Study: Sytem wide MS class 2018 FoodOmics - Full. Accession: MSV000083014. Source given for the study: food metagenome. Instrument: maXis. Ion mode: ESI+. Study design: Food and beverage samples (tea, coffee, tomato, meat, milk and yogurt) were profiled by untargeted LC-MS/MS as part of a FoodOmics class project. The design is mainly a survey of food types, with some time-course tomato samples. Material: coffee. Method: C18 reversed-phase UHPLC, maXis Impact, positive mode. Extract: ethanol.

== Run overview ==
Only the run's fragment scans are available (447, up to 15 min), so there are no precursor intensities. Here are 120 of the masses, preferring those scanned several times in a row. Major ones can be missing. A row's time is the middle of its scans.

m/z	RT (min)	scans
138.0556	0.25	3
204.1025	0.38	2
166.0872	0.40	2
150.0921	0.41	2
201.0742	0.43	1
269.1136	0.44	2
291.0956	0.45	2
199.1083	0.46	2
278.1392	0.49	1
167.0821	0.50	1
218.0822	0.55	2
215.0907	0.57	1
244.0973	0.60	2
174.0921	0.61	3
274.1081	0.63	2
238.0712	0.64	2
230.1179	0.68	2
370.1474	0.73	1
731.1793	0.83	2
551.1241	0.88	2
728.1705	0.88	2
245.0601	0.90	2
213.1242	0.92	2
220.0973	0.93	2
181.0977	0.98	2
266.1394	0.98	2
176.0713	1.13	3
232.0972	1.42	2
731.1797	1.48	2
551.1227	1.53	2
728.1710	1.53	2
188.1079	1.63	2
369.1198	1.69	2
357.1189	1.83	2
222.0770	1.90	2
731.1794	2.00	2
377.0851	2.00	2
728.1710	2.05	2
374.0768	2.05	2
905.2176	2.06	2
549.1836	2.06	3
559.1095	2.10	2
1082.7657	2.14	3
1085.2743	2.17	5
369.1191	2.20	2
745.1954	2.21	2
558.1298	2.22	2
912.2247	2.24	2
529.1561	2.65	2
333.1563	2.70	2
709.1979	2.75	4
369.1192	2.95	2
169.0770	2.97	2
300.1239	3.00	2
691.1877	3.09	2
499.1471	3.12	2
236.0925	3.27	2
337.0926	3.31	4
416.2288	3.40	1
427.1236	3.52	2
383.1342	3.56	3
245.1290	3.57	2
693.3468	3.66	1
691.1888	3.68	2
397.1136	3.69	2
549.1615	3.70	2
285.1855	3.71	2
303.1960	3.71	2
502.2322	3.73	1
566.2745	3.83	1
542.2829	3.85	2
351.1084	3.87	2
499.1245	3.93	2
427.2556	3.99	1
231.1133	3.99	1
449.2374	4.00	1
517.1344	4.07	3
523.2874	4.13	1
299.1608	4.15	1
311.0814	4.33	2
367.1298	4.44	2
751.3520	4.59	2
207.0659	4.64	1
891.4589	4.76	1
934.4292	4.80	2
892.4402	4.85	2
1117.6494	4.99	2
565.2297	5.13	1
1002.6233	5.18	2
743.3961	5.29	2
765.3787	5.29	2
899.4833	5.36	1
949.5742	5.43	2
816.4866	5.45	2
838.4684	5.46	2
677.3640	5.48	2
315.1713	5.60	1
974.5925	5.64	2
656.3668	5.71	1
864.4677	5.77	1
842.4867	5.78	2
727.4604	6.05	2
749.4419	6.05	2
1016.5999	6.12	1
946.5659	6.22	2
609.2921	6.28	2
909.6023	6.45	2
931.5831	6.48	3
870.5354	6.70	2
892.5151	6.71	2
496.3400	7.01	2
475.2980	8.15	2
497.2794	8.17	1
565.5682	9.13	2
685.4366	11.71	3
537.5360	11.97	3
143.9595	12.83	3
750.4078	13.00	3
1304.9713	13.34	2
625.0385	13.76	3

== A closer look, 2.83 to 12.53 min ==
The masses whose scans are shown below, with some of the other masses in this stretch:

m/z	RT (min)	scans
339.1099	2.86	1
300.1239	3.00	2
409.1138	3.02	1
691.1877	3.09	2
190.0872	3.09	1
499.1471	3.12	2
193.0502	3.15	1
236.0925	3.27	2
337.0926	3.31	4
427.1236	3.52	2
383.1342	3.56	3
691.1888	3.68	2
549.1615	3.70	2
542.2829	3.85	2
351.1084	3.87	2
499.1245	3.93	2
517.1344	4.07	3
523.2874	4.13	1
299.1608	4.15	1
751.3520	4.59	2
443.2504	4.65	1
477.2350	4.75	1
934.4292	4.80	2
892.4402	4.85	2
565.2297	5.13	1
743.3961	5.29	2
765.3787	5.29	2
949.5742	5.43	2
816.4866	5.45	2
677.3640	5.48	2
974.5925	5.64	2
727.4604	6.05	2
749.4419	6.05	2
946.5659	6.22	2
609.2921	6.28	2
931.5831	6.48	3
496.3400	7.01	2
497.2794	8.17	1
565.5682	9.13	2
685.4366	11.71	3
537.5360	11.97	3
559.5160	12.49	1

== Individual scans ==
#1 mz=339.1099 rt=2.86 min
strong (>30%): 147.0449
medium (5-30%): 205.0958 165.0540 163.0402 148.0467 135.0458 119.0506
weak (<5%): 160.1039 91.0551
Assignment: Fragment formulas: 147.0449 C9H7O2+, 135.0458 C8H7O2+, 119.0506 C8H7O+, 91.0551 C7H7+. [M+H]+ of C16H18O8; a weak lead is 4-P-Coumaroylquinic acid, O=C(C=Cc1ccc(O)cc1)OC1C(O)CC(O)(C(=O)O)CC1O or something close to it. Estimated probability 0.57.

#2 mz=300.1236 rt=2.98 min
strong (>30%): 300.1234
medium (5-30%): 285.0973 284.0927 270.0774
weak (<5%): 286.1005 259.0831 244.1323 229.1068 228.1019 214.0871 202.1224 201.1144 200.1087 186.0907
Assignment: Fragments: 284.0927 C16H14NO4+, 270.0774 C15H12NO4+, 228.1019 C14H14NO2+, 214.0871 C13H12NO2+, 200.1087 C13H14NO+. C17H18NO4+; most likely C17H17NO4 as [M+H]+. No structure assigned.

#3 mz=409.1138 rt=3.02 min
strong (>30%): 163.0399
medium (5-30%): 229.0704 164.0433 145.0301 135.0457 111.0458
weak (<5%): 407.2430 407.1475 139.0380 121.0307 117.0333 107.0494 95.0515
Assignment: Assigned ions: 145.0301 C9H5O2+, 135.0457 C8H7O2+. C19H21O10+; most likely C19H20O10 as [M+H]+. No structure assigned. Estimated probability 0.74.
Possible structures for C19H20O10 [M+H]+ (probability): C=CC(=O)OC1CC(O)(C(=O)O)CC(O)C1OC(=O)C=Cc1ccc(O)c(O)c1 (0.49) | something else (0.51)

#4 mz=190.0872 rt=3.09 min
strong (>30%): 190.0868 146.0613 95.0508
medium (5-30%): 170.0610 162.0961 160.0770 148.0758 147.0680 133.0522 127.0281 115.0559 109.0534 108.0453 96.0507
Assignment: Losses from the precursor: CH2O to 160.0770, C2H2O to 148.0758, C2H5NO2 to 115.0559. Fragment formulas: 160.0770 C10H10NO+, 148.0758 C9H10NO+, 146.0613 C9H8NO+, 115.0559 C9H7+, 108.0453 C6H6NO+. The ion is C11H12NO2+. Estimated probability 0.98.

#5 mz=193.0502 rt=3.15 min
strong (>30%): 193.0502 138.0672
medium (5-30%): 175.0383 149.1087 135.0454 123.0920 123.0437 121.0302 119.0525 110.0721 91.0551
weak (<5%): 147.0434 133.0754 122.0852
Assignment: Assigned product ions: 135.0454 C8H7O2+, 91.0551 C7H7+. C10H9O4+; most likely C10H8O4 as [M+H]+. No structure assigned.

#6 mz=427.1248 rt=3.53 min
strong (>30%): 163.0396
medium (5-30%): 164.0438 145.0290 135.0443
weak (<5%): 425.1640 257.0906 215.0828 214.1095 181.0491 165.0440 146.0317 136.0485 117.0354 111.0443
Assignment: [M+H]+ of C19H22O11; a weak lead is O=C(C=Cc1ccc(O)c(O)c1)OCC1OC(OC2COC(=O)C2)C(O)C(O)C1O or something close to it. Estimated probability 0.51.
Possible structures for C19H22O11 [M+H]+ (probability): O=C(C=Cc1ccc(O)c(O)c1)OCC1OC(OC2COC(=O)C2)C(O)C(O)C1O (0.30) | something else (0.70)

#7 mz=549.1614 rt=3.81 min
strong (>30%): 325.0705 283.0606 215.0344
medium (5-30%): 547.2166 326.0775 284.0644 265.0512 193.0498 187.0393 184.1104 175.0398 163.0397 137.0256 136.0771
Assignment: Fragment formulas: 283.0606 C16H11O5+, 215.0344 C12H7O4+. Ion formula probably C26H29O13+.

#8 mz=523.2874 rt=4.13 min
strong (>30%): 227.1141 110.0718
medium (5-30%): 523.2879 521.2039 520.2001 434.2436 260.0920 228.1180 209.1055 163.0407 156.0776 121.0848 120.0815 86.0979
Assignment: Fragments with one fitting formula: 120.0815 C8H10N+, 110.0718 C5H8N3+, 86.0979 C5H12N+. No confident formula. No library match.

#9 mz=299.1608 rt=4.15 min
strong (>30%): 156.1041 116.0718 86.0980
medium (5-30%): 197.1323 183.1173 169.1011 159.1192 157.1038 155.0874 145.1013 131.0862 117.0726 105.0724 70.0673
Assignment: Fragments with one fitting formula: 155.0874 C12H11+, 145.1013 C11H13+, 131.0862 C10H11+, 116.0718 C5H10NO2+. No confident formula. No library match.

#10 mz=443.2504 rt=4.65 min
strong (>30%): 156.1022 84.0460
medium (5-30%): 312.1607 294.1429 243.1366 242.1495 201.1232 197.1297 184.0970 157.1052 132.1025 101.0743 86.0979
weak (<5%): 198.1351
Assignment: Fragment formulas: 197.1297 C10H17N2O2+, 184.0970 C9H14NO3+, 156.1022 C8H14NO2+. Ion formula probably C20H35N4O7+. Estimated probability 0.59.

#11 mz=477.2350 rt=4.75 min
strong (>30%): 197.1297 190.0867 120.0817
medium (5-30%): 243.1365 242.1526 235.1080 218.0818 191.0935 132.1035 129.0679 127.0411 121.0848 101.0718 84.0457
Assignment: Fragments with one fitting formula: 132.1035 C6H14NO2+, 120.0817 C8H10N+, 101.0718 C4H9N2O+, 84.0457 C4H6NO+. No confident formula. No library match.

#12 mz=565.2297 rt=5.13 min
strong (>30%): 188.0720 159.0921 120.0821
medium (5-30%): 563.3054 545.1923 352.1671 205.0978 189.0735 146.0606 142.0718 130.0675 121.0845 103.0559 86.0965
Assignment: Fragments with one fitting formula: 159.0921 C10H11N2+, 120.0821 C8H10N+, 86.0965 C5H12N+. No confident formula. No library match.

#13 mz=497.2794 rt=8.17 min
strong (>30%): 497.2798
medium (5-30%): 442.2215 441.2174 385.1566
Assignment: Losses from the precursor: C4H8 to 441.2174. C24H41N4O5S+; most likely C24H40N4O5S as [M+H]+. No structure assigned. This scan alone may not settle the call. Estimated probability 0.75.
Possible structures for C24H40N4O5S [M+H]+ (probability): Cc1c(C)c(S(=O)(=O)NC(N)=NCCCC(N)C(=O)OC(C)(C)C)c(C)c2c1OC(C)(C)CC2 (0.39) | Cc1c(C)c(S(=O)(=O)NC(N)=NCCCCNC(=O)OC(C)(C)C)c(C)c2c1OC(C)(C)CC2 (0.04) | something else (0.57)

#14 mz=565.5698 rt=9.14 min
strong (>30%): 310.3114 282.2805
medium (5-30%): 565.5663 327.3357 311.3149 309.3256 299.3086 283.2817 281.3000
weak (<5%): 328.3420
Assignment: Assigned product ions: 310.3114 C20H40NO+, 299.3086 C18H39N2O+, 282.2805 C18H36NO+. [M+H]+ of C36H72N2O2; a weak lead is N-[2-(hexadecanoylamino)ethyl]octadecanamide, CCCCCCCCCCCCCCCCCC(=O)NCCNC(=O)CCCCCCCCCCCCCCC or something close to it. Estimated probability 0.52.
Possible structures for C36H72N2O2 [M+H]+ (probability): N-[2-(hexadecanoylamino)ethyl]octadecanamide, CCCCCCCCCCCCCCCCCC(=O)NCCNC(=O)CCCCCCCCCCCCCCC (0.43) | something else (0.57)

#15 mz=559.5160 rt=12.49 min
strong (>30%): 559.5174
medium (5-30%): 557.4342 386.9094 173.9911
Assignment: Reads as inorganic or metal-containing ion. This scan alone may not settle the call. Estimated probability 0.77.

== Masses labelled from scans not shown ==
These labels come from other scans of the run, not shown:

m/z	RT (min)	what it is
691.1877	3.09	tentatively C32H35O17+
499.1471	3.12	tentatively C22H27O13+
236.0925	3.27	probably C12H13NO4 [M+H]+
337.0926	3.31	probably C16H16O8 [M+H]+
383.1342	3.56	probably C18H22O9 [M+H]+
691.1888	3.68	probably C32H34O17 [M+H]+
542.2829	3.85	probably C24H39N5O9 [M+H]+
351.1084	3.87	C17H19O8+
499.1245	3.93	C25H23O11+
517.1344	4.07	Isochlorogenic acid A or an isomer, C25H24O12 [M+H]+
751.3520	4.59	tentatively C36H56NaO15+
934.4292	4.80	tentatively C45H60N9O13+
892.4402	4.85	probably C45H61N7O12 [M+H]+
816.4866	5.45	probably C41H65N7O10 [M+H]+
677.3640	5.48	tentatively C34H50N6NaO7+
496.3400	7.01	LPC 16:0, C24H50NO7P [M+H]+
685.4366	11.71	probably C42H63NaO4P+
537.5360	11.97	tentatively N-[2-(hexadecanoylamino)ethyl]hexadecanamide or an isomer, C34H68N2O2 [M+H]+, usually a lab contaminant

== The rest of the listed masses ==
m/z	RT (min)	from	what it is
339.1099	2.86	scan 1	tentatively 4-P-Coumaroylquinic acid or an isomer, C16H18O8 [M+H]+
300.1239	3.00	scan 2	probably C17H17NO4 [M+H]+
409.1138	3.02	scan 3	probably C19H20O10 [M+H]+
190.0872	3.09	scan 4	C11H12NO2+
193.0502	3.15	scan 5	probably C10H8O4 [M+H]+
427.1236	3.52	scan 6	tentatively O=C(C=Cc1ccc(O)c(O)c1)OCC1OC(OC2COC(=O)C2)C(O)C(O)C1O or an isomer, C19H22O11 [M+H]+
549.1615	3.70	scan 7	tentatively C26H29O13+
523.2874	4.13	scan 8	unlabelled
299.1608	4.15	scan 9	unlabelled
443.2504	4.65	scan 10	tentatively C20H35N4O7+
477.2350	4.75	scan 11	unlabelled
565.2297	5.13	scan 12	unlabelled
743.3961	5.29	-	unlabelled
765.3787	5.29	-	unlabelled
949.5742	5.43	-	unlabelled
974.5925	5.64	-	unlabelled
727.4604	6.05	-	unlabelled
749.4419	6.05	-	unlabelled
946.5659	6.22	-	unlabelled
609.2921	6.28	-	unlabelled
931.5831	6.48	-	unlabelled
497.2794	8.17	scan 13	probably C24H40N4O5S [M+H]+
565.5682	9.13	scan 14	tentatively N-[2-(hexadecanoylamino)ethyl]octadecanamide or an isomer, C36H72N2O2 [M+H]+, usually a lab contaminant
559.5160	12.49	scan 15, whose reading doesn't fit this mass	unlabelled